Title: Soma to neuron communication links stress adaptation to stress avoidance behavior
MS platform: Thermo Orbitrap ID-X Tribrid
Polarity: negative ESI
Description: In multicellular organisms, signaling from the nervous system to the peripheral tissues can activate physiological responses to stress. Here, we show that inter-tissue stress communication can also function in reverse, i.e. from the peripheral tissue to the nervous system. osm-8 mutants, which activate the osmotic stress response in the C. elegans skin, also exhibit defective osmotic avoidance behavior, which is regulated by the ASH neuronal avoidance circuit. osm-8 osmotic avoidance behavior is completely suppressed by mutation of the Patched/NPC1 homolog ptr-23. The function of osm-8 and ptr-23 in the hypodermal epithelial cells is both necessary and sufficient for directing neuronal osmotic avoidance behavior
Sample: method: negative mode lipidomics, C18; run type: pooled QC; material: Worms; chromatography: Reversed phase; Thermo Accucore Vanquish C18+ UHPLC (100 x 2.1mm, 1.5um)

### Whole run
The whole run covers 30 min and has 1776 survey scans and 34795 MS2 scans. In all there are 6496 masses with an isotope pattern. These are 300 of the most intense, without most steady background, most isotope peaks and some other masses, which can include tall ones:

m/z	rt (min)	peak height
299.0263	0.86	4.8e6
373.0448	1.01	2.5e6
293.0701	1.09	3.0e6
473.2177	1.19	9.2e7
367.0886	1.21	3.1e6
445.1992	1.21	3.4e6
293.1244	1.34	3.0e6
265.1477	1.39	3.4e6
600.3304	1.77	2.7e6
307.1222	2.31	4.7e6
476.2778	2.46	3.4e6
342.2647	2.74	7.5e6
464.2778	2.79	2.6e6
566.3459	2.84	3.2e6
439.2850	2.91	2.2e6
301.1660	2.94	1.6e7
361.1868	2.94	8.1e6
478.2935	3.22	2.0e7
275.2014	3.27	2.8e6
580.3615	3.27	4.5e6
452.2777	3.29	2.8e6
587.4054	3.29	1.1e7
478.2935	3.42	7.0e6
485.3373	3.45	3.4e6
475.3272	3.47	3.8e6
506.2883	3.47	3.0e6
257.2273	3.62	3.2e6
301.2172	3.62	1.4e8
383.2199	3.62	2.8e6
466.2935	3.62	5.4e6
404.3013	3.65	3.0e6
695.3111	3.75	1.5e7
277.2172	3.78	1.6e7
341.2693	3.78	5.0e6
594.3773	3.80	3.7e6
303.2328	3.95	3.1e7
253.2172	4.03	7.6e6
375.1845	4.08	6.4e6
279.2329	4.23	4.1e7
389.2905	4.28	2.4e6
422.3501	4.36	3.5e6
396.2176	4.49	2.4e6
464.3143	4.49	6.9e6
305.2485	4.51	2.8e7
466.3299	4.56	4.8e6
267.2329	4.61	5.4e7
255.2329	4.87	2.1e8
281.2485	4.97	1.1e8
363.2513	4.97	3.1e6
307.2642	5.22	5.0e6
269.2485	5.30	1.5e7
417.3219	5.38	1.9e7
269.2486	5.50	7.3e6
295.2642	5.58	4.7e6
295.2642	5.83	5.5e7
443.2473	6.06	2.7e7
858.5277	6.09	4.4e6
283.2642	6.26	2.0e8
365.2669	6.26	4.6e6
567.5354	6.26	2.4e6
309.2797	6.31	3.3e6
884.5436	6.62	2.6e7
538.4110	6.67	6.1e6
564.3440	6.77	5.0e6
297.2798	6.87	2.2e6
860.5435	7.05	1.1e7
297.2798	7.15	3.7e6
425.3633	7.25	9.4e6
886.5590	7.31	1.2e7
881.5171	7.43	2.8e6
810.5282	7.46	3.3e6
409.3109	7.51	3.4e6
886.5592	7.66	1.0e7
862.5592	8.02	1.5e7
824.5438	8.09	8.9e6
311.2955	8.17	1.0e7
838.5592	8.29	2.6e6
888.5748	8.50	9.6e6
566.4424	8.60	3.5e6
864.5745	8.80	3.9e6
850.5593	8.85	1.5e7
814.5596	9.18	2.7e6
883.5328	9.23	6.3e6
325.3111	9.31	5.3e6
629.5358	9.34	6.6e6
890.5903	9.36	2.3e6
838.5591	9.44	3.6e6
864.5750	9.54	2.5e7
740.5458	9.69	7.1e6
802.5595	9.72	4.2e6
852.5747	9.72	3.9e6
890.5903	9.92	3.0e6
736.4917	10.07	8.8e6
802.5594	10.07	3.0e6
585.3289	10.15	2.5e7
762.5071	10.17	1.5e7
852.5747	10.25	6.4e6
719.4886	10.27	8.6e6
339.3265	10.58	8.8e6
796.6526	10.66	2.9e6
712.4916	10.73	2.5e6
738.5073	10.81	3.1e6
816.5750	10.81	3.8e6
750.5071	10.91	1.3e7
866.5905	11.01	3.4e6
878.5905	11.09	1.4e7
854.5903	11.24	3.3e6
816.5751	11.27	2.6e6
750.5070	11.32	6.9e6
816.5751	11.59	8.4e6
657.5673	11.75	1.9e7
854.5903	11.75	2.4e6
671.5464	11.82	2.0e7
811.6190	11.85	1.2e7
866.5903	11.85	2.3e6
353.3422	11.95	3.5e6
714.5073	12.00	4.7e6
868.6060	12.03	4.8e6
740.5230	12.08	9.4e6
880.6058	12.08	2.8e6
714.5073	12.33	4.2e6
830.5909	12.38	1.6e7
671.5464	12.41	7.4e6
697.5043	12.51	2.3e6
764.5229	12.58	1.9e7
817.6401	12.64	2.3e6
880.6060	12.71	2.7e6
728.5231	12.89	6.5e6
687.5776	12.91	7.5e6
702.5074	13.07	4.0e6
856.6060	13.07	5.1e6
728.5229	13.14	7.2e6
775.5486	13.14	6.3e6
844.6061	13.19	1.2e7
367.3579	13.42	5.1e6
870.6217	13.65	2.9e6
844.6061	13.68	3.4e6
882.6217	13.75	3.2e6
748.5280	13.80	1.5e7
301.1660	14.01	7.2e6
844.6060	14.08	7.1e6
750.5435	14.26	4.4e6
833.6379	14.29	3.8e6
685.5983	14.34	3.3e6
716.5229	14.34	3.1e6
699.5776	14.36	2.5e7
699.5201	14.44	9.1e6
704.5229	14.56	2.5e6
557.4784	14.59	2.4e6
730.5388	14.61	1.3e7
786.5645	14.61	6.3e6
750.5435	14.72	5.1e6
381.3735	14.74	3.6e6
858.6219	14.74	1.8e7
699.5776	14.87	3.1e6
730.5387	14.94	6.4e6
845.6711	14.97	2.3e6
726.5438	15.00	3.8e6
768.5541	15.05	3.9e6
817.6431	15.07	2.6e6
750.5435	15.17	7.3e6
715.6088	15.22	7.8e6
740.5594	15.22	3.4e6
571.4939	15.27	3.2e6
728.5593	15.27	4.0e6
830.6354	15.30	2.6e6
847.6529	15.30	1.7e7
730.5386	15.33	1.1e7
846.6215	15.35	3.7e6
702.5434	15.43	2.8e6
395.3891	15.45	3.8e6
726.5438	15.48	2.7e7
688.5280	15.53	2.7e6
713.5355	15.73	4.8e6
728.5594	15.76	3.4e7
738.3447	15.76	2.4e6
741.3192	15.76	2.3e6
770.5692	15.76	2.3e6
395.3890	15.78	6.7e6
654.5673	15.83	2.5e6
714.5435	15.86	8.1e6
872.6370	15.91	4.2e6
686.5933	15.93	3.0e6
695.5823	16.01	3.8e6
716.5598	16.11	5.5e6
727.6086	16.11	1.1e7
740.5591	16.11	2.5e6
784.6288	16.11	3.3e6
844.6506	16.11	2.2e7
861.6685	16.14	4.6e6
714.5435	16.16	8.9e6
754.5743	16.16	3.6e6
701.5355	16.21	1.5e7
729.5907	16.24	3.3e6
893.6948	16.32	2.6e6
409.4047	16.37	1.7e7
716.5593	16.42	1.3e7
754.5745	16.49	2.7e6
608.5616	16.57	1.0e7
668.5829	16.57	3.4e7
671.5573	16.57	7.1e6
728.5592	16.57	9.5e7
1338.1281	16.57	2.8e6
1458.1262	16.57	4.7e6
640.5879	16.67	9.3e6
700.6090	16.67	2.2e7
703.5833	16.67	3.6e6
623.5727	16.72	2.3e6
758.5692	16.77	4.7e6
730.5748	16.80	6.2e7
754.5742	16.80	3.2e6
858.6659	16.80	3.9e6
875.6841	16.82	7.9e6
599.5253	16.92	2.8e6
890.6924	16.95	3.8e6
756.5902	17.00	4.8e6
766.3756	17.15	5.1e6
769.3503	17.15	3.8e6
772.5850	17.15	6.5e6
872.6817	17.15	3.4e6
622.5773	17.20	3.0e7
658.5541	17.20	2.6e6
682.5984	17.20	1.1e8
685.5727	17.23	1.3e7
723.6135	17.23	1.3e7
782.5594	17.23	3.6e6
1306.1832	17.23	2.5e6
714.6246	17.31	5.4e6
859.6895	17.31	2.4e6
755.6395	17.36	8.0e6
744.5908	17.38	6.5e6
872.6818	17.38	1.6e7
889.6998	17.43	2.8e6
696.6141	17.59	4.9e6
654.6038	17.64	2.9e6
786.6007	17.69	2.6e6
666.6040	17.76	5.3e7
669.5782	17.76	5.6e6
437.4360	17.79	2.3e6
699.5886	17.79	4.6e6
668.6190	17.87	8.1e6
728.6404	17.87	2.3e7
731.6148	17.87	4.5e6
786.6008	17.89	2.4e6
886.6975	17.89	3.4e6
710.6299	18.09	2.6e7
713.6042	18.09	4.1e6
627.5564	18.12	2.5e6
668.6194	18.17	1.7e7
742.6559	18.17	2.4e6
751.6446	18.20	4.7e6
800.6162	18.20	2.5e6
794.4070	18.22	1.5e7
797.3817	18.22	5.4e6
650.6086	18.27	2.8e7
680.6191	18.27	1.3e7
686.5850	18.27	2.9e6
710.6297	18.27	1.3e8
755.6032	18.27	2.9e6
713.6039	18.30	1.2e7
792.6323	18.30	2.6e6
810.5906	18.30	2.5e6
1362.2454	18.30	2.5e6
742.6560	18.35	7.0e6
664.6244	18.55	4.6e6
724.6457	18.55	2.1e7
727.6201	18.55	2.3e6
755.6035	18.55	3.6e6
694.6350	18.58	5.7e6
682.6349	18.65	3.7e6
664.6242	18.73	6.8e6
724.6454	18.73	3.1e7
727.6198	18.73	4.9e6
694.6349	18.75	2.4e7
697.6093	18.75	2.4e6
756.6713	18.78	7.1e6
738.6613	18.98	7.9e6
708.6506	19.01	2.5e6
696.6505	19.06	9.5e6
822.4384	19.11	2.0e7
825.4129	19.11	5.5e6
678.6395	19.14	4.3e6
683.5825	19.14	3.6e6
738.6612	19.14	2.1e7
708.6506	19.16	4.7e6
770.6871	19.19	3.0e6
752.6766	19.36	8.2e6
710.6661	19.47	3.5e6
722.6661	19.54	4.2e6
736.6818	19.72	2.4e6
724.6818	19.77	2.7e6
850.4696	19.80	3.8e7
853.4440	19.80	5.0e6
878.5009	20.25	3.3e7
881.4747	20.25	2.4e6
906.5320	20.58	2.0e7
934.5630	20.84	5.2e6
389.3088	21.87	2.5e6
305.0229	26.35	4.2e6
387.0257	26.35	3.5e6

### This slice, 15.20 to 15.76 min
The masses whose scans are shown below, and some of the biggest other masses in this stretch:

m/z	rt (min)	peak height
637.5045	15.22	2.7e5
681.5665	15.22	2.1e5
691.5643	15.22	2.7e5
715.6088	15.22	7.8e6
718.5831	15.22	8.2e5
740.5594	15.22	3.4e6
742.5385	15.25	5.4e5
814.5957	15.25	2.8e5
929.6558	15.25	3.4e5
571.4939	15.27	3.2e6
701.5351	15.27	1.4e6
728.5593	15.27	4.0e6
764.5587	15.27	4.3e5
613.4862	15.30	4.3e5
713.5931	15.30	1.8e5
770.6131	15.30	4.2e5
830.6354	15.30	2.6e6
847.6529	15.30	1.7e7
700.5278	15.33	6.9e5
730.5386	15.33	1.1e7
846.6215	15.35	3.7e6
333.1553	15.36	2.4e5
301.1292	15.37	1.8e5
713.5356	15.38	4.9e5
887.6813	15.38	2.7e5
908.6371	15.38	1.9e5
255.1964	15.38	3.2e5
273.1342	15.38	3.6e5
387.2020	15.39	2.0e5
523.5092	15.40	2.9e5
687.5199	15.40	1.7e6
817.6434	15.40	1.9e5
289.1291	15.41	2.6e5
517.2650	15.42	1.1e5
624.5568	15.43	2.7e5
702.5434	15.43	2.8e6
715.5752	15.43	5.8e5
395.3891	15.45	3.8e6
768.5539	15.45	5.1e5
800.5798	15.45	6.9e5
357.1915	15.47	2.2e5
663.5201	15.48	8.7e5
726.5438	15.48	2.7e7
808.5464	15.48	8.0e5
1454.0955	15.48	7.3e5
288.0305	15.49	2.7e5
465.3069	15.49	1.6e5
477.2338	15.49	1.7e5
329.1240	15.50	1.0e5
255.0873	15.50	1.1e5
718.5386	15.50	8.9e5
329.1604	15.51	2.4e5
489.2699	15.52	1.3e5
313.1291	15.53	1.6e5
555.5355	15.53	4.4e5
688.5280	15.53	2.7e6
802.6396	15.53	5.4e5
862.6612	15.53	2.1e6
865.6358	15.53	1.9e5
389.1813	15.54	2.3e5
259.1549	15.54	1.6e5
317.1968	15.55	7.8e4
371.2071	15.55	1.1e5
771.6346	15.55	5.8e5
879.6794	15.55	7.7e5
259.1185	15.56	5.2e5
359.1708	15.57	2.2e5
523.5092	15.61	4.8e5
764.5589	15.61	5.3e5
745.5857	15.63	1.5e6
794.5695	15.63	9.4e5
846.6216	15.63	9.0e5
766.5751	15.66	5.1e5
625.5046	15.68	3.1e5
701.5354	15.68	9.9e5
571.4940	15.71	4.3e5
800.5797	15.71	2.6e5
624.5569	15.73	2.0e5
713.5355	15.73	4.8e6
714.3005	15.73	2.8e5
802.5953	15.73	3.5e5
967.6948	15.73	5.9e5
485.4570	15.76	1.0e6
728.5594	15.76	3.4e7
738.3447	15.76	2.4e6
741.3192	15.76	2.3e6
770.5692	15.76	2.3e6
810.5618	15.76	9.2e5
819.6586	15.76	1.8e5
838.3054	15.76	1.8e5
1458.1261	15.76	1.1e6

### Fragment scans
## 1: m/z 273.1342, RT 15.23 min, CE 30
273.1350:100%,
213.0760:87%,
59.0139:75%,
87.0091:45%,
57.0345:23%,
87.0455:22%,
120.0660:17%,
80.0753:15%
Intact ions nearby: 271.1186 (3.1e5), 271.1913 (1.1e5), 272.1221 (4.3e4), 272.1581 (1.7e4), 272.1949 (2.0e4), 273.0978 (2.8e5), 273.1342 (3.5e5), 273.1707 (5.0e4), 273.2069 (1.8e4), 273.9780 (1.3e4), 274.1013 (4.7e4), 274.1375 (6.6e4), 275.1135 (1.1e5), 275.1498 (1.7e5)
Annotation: The ion is C13H21O6-.
Peaks: 273.1350: C13H21O6- (precursor); 213.0760: C10H13O5- (C3H8O lost); 87.0455: C4H7O2-; 87.0091: C3H3O3-; 59.0139: C2H3O2-; 57.0345: C3H5O-

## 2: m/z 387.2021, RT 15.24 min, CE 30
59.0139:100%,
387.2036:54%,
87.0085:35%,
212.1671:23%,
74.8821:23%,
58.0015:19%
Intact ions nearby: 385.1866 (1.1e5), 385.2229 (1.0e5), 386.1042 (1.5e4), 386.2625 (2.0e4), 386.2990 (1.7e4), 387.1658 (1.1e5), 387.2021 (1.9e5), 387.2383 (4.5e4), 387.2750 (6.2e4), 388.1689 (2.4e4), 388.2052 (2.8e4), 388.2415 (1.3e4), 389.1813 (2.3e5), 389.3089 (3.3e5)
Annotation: The ion is C19H31O8-.
Peaks: 387.2036: C19H31O8- (precursor); 87.0085: C3H3O3-; 59.0139: C2H3O2-

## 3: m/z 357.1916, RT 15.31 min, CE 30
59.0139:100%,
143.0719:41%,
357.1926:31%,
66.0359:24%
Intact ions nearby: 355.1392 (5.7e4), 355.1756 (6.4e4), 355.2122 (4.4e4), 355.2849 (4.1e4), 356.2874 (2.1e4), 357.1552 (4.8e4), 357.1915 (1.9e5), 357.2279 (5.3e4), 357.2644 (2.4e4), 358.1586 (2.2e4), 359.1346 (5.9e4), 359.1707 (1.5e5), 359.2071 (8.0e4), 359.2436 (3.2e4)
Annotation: The ion is C18H29O7-.
Peaks: 357.1926: C18H29O7- (precursor); 143.0719: C7H11O3-; 59.0139: C2H3O2-

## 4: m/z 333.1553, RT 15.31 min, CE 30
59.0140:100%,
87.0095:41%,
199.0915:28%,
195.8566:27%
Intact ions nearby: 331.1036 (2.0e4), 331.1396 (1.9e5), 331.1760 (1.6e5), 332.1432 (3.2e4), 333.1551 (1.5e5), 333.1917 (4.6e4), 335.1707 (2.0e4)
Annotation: The ion is C15H25O8-.
Peaks: 87.0095: C3H3O3-; 59.0140: C2H3O2-

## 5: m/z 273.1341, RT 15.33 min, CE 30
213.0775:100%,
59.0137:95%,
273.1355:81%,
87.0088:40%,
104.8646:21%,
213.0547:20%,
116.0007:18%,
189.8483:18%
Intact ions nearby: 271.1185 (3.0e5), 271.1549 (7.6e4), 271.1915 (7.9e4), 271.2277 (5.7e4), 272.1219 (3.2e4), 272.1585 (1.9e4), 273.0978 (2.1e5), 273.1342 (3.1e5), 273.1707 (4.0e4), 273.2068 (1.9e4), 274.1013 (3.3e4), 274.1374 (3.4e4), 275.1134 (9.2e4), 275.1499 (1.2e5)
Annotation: The ion is C13H21O6-.
Peaks: 273.1355: C13H21O6- (precursor); 213.0775: C10H13O5- (C3H8O lost); 87.0088: C3H3O3-; 59.0137: C2H3O2-

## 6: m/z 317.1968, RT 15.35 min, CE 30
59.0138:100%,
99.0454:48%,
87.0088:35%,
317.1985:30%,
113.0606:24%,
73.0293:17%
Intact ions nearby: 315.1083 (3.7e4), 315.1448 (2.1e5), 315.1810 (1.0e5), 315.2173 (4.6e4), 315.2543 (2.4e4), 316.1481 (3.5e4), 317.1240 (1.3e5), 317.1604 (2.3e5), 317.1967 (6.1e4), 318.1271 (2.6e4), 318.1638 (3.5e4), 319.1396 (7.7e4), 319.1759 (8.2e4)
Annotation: The ion is C16H29O6-.
Peaks: 317.1985: C16H29O6- (precursor); 113.0606: C6H9O2-; 99.0454: C5H7O2-; 87.0088: C3H3O3-; 73.0293: C3H5O2-; 59.0138: C2H3O2-

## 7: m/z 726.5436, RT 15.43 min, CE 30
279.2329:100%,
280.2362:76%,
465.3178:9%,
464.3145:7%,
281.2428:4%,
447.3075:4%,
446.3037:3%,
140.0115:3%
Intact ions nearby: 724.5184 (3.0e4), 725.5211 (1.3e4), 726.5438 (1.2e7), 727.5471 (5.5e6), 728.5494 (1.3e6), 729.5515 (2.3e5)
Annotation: Ion C41H77NO7P-, likely [M-H]- of C41H78NO7P; structure open.
Peaks: 464.3145: C23H47NO6P-; 279.2329: C18H31O2-

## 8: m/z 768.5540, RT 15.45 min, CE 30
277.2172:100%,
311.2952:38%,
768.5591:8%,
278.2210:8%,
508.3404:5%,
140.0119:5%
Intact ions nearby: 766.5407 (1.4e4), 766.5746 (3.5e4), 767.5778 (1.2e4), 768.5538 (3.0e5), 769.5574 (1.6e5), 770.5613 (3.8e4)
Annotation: [M-H]- of PE 18:3_20:0, C43H80NO8P (rule-based lipid annotation).
Peaks: 768.5591: C43H79NO8P- (precursor); 508.3404: C25H51NO7P-; 311.2952: C20H39O2-; 277.2172: C18H29O2-; 140.0119: C2H7NO4P-

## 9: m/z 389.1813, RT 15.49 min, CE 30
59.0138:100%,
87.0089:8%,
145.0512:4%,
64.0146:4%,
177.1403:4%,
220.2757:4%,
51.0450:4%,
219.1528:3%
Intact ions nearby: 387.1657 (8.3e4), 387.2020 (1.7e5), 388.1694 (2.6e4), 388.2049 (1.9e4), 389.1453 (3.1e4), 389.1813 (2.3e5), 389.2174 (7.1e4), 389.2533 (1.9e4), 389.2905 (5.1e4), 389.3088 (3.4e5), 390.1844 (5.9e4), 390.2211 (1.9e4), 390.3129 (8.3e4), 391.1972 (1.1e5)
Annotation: Tentative composition C18H29O9-. The spectrum may be mixed.
Peaks: 145.0512: C6H9O4-; 87.0089: C3H3O3-; 59.0138: C2H3O2-

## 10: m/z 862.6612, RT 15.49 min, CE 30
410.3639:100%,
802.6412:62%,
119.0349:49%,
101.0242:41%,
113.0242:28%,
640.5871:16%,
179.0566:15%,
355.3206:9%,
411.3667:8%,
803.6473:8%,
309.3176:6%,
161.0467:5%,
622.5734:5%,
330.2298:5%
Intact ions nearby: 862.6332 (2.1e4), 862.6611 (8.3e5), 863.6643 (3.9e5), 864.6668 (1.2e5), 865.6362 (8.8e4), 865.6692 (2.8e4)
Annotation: Ion C47H92NO12-, likely [M+CH3COO]- of C45H89NO10; structure open.
Peaks: 802.6412: C45H88NO10- (C2H4O2 lost); 640.5871: C39H78NO5-; 410.3639: C25H48NO3-; 179.0566: C6H11O6-; 119.0349: C4H7O4-; 113.0242: C5H5O3-; 101.0242: C4H5O3-

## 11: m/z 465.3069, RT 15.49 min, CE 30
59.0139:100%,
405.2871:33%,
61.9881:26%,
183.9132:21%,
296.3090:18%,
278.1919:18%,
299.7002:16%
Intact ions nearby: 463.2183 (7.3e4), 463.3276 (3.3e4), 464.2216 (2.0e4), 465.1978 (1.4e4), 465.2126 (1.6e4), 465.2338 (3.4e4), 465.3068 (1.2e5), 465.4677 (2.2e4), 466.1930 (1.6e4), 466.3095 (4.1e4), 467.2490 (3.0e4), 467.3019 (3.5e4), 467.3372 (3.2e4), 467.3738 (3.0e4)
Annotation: Losses from the precursor: C2H4O2 to 405.2871. No confident formula. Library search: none.

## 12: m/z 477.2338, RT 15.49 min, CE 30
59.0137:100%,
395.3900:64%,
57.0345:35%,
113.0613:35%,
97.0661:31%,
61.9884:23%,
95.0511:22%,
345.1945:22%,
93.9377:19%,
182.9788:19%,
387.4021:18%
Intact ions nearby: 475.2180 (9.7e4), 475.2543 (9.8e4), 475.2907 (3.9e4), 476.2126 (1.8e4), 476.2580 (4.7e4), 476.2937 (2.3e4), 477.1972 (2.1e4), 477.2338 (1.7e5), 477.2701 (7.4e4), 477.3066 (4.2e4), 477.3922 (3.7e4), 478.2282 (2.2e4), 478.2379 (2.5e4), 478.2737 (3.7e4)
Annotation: Tentative composition C22H37O11-. A better scan would help confirm this. The spectrum may be mixed.
Peaks: 113.0613: C6H9O2-; 97.0661: C6H9O-; 95.0511: C6H7O-; 59.0137: C2H3O2-; 57.0345: C3H5O-

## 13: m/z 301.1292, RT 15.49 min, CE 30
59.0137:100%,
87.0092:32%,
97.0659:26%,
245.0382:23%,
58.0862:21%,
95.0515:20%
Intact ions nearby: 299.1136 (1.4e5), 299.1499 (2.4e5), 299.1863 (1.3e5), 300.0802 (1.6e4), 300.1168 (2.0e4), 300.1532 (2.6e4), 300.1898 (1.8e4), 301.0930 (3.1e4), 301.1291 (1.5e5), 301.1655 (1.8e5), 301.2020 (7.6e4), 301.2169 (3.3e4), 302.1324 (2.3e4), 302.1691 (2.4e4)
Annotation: Tentative composition C14H21O7-. The spectrum may be mixed.
Peaks: 97.0659: C6H9O-; 87.0092: C3H3O3-; 59.0137: C2H3O2-

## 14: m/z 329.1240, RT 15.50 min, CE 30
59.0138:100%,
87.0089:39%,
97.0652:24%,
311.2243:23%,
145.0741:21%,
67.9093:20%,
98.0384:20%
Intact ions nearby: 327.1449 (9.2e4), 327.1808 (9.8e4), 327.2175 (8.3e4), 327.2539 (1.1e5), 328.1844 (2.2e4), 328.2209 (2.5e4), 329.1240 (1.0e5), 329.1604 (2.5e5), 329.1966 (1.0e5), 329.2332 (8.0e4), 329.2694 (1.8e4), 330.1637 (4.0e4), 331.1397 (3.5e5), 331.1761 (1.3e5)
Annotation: Tentative composition C15H21O8-. The spectrum may be mixed.
Peaks: 97.0652: C6H9O-; 87.0089: C3H3O3-; 59.0138: C2H3O2-

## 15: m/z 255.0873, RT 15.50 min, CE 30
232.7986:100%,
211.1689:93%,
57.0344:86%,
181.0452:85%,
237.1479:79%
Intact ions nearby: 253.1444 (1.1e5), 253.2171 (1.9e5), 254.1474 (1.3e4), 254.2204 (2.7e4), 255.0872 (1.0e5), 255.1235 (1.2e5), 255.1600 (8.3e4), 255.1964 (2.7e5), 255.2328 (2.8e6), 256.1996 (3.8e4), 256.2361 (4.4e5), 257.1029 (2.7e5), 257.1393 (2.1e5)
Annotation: Tentative composition C12H15O6-. A better scan would help confirm this. The spectrum may be mixed.

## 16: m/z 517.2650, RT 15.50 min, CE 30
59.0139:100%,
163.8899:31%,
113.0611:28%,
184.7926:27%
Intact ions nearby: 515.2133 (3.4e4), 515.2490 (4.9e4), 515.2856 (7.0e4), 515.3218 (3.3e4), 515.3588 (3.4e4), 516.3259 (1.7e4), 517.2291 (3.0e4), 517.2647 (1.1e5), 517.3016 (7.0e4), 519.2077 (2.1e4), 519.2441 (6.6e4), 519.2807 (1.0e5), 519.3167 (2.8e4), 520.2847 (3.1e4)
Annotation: Tentative composition C25H41O11-. Another ion of the same compound would help confirm this.
Peaks: 113.0611: C6H9O2-; 59.0139: C2H3O2-

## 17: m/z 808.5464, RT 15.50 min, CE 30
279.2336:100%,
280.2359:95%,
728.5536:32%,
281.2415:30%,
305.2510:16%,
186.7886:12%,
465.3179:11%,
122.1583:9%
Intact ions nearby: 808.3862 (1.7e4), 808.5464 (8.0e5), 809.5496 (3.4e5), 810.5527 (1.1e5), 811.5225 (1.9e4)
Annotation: Comes out with scan 7, and the two masses fit one molecule, C41H78NO7P, as [M-H]- there and [M-H+CH3COONa]- here. That would make the ion C43H80NNaO9P-.

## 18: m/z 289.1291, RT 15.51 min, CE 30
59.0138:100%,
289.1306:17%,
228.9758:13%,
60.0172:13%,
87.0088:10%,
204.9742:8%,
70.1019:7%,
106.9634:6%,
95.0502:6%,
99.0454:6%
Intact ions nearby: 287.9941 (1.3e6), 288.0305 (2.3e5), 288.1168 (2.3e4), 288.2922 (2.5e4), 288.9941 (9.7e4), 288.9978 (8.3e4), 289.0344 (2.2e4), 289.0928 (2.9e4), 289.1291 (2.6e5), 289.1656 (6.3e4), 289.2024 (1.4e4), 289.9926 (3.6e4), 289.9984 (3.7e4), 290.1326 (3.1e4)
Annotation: The ion is C13H21O7-. A better scan would help confirm this. The spectrum may be mixed.
Peaks: 289.1306: C13H21O7- (precursor); 99.0454: C5H7O2-; 95.0502: C6H7O-; 87.0088: C3H3O3-; 59.0138: C2H3O2-

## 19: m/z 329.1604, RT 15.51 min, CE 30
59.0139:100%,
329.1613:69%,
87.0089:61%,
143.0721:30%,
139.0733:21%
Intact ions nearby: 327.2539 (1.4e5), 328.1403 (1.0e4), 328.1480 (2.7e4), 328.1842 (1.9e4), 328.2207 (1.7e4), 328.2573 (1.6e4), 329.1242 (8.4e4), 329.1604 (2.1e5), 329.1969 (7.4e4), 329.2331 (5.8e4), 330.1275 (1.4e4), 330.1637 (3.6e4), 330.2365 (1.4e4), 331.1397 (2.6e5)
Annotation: Tentative composition C16H25O7-. A better scan would help confirm this. The spectrum may be mixed.
Peaks: 329.1613: C16H25O7- (precursor); 143.0721: C7H11O3-; 87.0089: C3H3O3-; 59.0139: C2H3O2-

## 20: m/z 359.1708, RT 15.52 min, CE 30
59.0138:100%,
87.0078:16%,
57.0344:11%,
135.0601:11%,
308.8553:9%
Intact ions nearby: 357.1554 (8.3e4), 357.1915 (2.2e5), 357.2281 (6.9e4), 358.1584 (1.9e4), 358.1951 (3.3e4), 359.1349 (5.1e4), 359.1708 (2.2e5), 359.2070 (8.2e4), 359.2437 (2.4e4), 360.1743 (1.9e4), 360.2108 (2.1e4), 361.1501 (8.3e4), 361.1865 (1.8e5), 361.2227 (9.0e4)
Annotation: Tentative composition C17H27O8-.
Peaks: 87.0078: C3H3O3-; 59.0138: C2H3O2-; 57.0344: C3H5O-

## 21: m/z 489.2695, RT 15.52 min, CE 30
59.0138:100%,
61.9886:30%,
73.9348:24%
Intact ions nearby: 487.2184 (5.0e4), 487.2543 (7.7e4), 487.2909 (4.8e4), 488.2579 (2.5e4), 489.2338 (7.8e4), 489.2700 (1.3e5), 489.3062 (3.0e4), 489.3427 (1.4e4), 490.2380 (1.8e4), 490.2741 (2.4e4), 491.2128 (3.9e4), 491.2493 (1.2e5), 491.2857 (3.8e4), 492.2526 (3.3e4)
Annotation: Tentative composition C24H41O10-. A better scan would help confirm this.
Peaks: 59.0138: C2H3O2-

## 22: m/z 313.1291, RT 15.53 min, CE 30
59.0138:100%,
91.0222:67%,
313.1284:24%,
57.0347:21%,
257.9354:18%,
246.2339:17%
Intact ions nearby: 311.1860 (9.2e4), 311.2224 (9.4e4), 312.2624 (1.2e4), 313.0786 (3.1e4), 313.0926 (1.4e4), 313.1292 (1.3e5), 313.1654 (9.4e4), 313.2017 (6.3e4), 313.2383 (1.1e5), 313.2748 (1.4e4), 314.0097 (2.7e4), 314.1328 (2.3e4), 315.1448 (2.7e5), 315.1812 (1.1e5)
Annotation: Tentative composition C15H21O7-. A better scan would help confirm this. The spectrum may be mixed.
Peaks: 313.1284: C15H21O7- (precursor); 59.0138: C2H3O2-; 57.0347: C3H5O-

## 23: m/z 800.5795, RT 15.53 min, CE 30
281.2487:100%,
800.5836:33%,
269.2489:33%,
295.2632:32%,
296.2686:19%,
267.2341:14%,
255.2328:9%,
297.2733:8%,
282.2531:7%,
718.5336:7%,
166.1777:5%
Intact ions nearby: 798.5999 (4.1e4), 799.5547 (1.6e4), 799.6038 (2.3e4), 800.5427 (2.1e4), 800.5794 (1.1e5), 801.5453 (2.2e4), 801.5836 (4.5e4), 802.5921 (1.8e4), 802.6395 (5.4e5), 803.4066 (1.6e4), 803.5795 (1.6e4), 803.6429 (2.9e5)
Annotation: The ion is C44H83NO9P-. Class: Glycerophospholipids. A better scan would help confirm this.
Peaks: 800.5836: C44H83NO9P- (precursor); 281.2487: C18H33O2-; 269.2489: C17H33O2-; 255.2328: C16H31O2-

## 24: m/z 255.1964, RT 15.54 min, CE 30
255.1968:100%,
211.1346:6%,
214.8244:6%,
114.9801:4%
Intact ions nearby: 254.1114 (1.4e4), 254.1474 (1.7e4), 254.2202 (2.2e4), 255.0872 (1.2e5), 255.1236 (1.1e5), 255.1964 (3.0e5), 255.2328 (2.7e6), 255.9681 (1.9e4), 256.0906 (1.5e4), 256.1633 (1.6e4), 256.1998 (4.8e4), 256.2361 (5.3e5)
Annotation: The ion is C15H27O3-. The spectrum may be mixed.

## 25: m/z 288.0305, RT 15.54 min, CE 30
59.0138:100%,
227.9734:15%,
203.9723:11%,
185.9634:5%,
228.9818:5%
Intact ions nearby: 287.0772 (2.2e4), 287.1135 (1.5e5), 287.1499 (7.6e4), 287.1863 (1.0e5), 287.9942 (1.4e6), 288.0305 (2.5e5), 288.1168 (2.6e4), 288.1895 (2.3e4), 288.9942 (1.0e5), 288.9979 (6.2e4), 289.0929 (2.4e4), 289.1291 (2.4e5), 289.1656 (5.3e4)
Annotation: Tentative formulas, best first: C11H12Cl2N3O2- 0.09. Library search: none. The spectrum may be mixed.

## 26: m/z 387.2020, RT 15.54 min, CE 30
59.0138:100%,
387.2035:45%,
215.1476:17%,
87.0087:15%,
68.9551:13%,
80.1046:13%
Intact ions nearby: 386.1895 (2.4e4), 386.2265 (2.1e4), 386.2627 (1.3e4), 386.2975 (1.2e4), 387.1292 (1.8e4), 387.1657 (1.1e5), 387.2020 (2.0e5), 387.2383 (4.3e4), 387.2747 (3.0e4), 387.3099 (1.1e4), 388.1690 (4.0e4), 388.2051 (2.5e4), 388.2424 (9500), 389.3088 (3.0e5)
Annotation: Tentative composition C19H31O8-. The spectrum may be mixed.
Peaks: 387.2035: C19H31O8- (precursor); 87.0087: C3H3O3-; 59.0138: C2H3O2-

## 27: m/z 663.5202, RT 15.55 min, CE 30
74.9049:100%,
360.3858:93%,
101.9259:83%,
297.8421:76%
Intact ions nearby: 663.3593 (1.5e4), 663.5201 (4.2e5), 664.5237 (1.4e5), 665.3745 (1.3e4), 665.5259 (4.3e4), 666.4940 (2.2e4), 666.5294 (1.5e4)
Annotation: Reads as inorganic or metal-containing ion.

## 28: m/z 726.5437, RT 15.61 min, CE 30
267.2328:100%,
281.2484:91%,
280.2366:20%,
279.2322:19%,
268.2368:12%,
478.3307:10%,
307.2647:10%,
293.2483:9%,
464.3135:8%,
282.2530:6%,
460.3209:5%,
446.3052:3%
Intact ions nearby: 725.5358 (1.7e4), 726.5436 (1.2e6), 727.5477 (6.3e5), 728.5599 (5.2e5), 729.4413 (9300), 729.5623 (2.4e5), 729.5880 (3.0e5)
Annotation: Ion C41H77NO7P-, likely [M-H]- of C41H78NO7P; structure open.
Peaks: 478.3307: C24H49NO6P-; 464.3135: C23H47NO6P-; 460.3209: C24H47NO5P-; 307.2647: C20H35O2-; 293.2483: C19H33O2-; 281.2484: C18H33O2-; 279.2322: C18H31O2-; 267.2328: C17H31O2-

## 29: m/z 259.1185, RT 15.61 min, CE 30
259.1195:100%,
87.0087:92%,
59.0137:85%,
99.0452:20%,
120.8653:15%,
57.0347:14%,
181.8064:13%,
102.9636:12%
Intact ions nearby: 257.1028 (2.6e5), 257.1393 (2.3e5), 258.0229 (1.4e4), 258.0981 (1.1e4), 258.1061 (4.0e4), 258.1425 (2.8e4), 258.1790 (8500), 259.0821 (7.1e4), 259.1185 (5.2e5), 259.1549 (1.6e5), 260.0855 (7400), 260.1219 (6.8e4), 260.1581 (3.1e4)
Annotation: The ion is C12H19O6-. Possibly formed in the source.
Peaks: 259.1195: C12H19O6- (precursor); 99.0452: C5H7O2-; 87.0087: C3H3O3-; 59.0137: C2H3O2-; 57.0347: C3H5O-

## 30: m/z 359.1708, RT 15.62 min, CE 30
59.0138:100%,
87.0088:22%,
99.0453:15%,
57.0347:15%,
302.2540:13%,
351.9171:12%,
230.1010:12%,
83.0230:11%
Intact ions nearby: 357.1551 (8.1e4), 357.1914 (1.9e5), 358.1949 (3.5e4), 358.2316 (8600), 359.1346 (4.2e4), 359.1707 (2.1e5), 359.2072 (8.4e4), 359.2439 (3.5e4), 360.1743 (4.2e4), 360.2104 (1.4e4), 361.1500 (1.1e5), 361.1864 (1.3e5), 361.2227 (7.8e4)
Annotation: The ion is C17H27O8-.
Peaks: 99.0453: C5H7O2-; 87.0088: C3H3O3-; 59.0138: C2H3O2-; 57.0347: C3H5O-

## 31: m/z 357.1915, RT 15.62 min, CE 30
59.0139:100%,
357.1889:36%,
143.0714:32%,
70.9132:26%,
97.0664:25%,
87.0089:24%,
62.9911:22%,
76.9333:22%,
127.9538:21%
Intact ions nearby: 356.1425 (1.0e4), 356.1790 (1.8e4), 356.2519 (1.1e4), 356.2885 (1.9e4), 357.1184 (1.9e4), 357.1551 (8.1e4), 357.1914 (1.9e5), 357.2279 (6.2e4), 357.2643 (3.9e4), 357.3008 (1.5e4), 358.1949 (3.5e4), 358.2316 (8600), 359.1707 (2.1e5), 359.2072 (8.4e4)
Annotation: The ion is C18H29O7-.
Peaks: 357.1889: C18H29O7- (precursor); 143.0714: C7H11O3-; 97.0664: C6H9O-; 87.0089: C3H3O3-; 59.0139: C2H3O2-

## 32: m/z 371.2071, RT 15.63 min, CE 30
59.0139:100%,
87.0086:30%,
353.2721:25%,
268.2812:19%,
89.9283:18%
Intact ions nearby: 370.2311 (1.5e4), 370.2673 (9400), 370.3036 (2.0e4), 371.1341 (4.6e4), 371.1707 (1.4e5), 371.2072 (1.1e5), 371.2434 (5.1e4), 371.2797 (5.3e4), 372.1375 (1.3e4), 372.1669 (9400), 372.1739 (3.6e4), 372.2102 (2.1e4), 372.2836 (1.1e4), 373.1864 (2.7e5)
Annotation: The ion is C19H31O7-.
Peaks: 87.0086: C3H3O3-; 59.0139: C2H3O2-

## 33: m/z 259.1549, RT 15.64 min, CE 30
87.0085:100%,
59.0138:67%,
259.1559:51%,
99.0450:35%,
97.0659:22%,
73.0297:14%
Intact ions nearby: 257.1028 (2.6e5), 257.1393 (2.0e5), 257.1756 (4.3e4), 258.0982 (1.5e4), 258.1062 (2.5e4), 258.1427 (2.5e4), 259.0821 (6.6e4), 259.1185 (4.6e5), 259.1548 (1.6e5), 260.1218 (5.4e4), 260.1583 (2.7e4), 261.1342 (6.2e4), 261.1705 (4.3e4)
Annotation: The ion is C13H23O5-.
Peaks: 259.1559: C13H23O5- (precursor); 99.0450: C5H7O2-; 97.0659: C6H9O-; 87.0085: C3H3O3-; 73.0297: C3H5O2-; 59.0138: C2H3O2-

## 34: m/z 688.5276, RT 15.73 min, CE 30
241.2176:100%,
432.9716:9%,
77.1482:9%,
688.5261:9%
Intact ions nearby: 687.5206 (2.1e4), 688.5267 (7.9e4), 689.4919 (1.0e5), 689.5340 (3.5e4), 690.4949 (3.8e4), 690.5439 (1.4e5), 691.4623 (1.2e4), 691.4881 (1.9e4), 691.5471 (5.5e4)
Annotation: Tentatively the lipid PE O-33:1 (C38H76NO7P, [M-H]-). A better scan would help confirm this.
Peaks: 688.5261: C38H75NO7P- (precursor); 241.2176: C15H29O2-

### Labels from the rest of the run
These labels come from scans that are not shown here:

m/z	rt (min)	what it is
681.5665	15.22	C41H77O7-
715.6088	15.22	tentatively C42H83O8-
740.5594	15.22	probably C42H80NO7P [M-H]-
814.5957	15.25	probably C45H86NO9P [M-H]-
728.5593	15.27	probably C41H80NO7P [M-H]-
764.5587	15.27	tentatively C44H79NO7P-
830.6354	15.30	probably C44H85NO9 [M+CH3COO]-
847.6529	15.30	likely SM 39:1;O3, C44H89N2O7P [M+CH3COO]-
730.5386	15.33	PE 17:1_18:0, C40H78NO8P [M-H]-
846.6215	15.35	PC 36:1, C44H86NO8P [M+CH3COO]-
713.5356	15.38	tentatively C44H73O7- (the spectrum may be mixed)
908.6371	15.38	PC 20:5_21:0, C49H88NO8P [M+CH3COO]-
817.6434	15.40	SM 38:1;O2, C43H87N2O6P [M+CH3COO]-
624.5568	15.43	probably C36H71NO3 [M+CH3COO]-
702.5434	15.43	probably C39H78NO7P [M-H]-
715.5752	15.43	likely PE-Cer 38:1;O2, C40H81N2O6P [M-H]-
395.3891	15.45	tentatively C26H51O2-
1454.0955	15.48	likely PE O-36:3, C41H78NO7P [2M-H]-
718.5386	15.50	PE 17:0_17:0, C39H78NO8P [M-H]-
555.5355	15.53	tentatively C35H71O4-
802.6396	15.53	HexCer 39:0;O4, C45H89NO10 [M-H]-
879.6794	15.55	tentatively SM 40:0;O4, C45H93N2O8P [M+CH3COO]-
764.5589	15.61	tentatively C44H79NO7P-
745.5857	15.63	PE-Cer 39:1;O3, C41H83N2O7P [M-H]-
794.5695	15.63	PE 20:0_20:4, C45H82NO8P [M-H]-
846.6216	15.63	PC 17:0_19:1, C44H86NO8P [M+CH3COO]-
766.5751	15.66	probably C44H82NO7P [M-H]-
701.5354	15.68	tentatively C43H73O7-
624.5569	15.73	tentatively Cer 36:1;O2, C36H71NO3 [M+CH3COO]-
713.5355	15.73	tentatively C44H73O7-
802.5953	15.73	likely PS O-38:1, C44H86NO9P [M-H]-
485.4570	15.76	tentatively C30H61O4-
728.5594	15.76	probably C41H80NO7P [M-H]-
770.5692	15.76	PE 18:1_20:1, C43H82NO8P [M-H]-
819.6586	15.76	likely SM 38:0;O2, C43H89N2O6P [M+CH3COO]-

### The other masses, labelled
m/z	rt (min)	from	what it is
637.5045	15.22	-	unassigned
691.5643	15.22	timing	probably [M+Cl]- of the molecule that gives 715.6088 (tentatively C40H80O6)
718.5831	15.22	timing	probably [M+NO3]- of the molecule that gives 715.6088 (tentatively C40H80O6)
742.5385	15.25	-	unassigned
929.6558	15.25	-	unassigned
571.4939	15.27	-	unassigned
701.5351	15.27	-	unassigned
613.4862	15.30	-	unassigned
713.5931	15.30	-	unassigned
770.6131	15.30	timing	probably [M-H]- of the molecule that gives 830.6354 (C44H85NO9)
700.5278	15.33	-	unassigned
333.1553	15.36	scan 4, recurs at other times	C15H25O8- (perhaps background, or a peak's tail)
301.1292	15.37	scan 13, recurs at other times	tentatively C14H21O7- (the spectrum may be mixed) (perhaps background, or a peak's tail)
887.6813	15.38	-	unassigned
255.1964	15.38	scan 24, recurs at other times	probably C15H27O3- (the spectrum may be mixed) (perhaps background, or a peak's tail)
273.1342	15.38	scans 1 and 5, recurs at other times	C13H21O6- (perhaps background, or a peak's tail)
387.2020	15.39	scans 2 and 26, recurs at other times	C19H31O8- (perhaps background, or a peak's tail)
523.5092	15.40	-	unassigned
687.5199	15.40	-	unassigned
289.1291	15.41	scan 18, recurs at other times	probably C13H21O7- (the spectrum may be mixed) (perhaps background, or a peak's tail)
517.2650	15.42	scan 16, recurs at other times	tentatively C25H41O11- (perhaps background, or a peak's tail)
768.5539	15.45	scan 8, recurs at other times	PE 18:3_20:0, C43H80NO8P [M-H]- (perhaps background, or a peak's tail)
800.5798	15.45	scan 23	probably C44H83NO9P-
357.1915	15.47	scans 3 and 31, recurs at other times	C18H29O7- (perhaps background, or a peak's tail)
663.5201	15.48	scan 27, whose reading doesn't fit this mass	unassigned
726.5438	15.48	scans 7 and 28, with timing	probably [M-H]- of the molecule that gives 1454.0955 (likely PE O-36:3)
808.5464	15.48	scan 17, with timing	probably [M-H+CH3COONa]- of the molecule that gives 1454.0955 (likely PE O-36:3)
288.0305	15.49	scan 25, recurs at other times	unassigned (perhaps background, or a peak's tail)
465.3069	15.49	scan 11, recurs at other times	unassigned (perhaps background, or a peak's tail)
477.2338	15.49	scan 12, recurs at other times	tentatively C22H37O11- (the spectrum may be mixed) (perhaps background, or a peak's tail)
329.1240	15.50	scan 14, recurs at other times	tentatively C15H21O8- (the spectrum may be mixed) (perhaps background, or a peak's tail)
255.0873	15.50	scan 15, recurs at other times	tentatively C12H15O6- (the spectrum may be mixed) (perhaps background, or a peak's tail)
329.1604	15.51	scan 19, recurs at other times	tentatively C16H25O7- (the spectrum may be mixed) (perhaps background, or a peak's tail)
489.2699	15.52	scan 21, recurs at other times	tentatively C24H41O10- (perhaps background, or a peak's tail)
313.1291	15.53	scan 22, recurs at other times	tentatively C15H21O7- (the spectrum may be mixed) (perhaps background, or a peak's tail)
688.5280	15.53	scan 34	tentatively PE O-33:1, C38H76NO7P [M-H]-
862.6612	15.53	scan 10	probably C45H89NO10 [M+CH3COO]-
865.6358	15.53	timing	probably [M+NO3]- of the molecule that gives 802.6396 (HexCer 39:0;O4)
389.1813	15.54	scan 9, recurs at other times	tentatively C18H29O9- (the spectrum may be mixed) (perhaps background, or a peak's tail)
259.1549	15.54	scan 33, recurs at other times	C13H23O5- (perhaps background, or a peak's tail)
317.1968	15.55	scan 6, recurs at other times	C16H29O6- (perhaps background, or a peak's tail)
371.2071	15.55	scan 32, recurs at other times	C19H31O7- (perhaps background, or a peak's tail)
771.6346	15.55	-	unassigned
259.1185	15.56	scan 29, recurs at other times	C12H19O6- (perhaps background, or a peak's tail)
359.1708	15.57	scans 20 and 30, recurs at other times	tentatively C17H27O8- (perhaps background, or a peak's tail)
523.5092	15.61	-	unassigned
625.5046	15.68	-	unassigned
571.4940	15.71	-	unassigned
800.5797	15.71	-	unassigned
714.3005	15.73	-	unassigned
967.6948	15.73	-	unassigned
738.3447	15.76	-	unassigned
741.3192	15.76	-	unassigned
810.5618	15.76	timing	probably [M-H+CH3COONa]- of the molecule that gives 728.5594 (C41H80NO7P)
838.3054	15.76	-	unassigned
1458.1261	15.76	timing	probably [2M-H]- of the molecule that gives 728.5594 (C41H80NO7P)

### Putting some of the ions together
- At 15.22 min, 3 masses probably come from one molecule, C40H80O6: 715.6088 [M+CH3COO]-, 691.5643 [M+Cl]- and 718.5831 [M+NO3]-.
- At 15.30 min, 2 masses probably come from one molecule, C44H85NO9: 830.6354 [M+CH3COO]- and 770.6131 [M-H]-.
- At 15.48 min, 3 masses probably come from one molecule, likely PE O-36:3 (C41H78NO7P): 1454.0955 [2M-H]-, 726.5438 [M-H]- and 808.5464 [M-H+CH3COONa]-.
- At 15.53 min, 2 masses probably come from one molecule, HexCer 39:0;O4 (C45H89NO10): 802.6396 [M-H]- and 865.6358 [M+NO3]-.
- At 15.76 min, 3 masses probably come from one molecule, C41H80NO7P: 728.5594 [M-H]-, 810.5618 [M-H+CH3COONa]- and 1458.1261 [2M-H]-.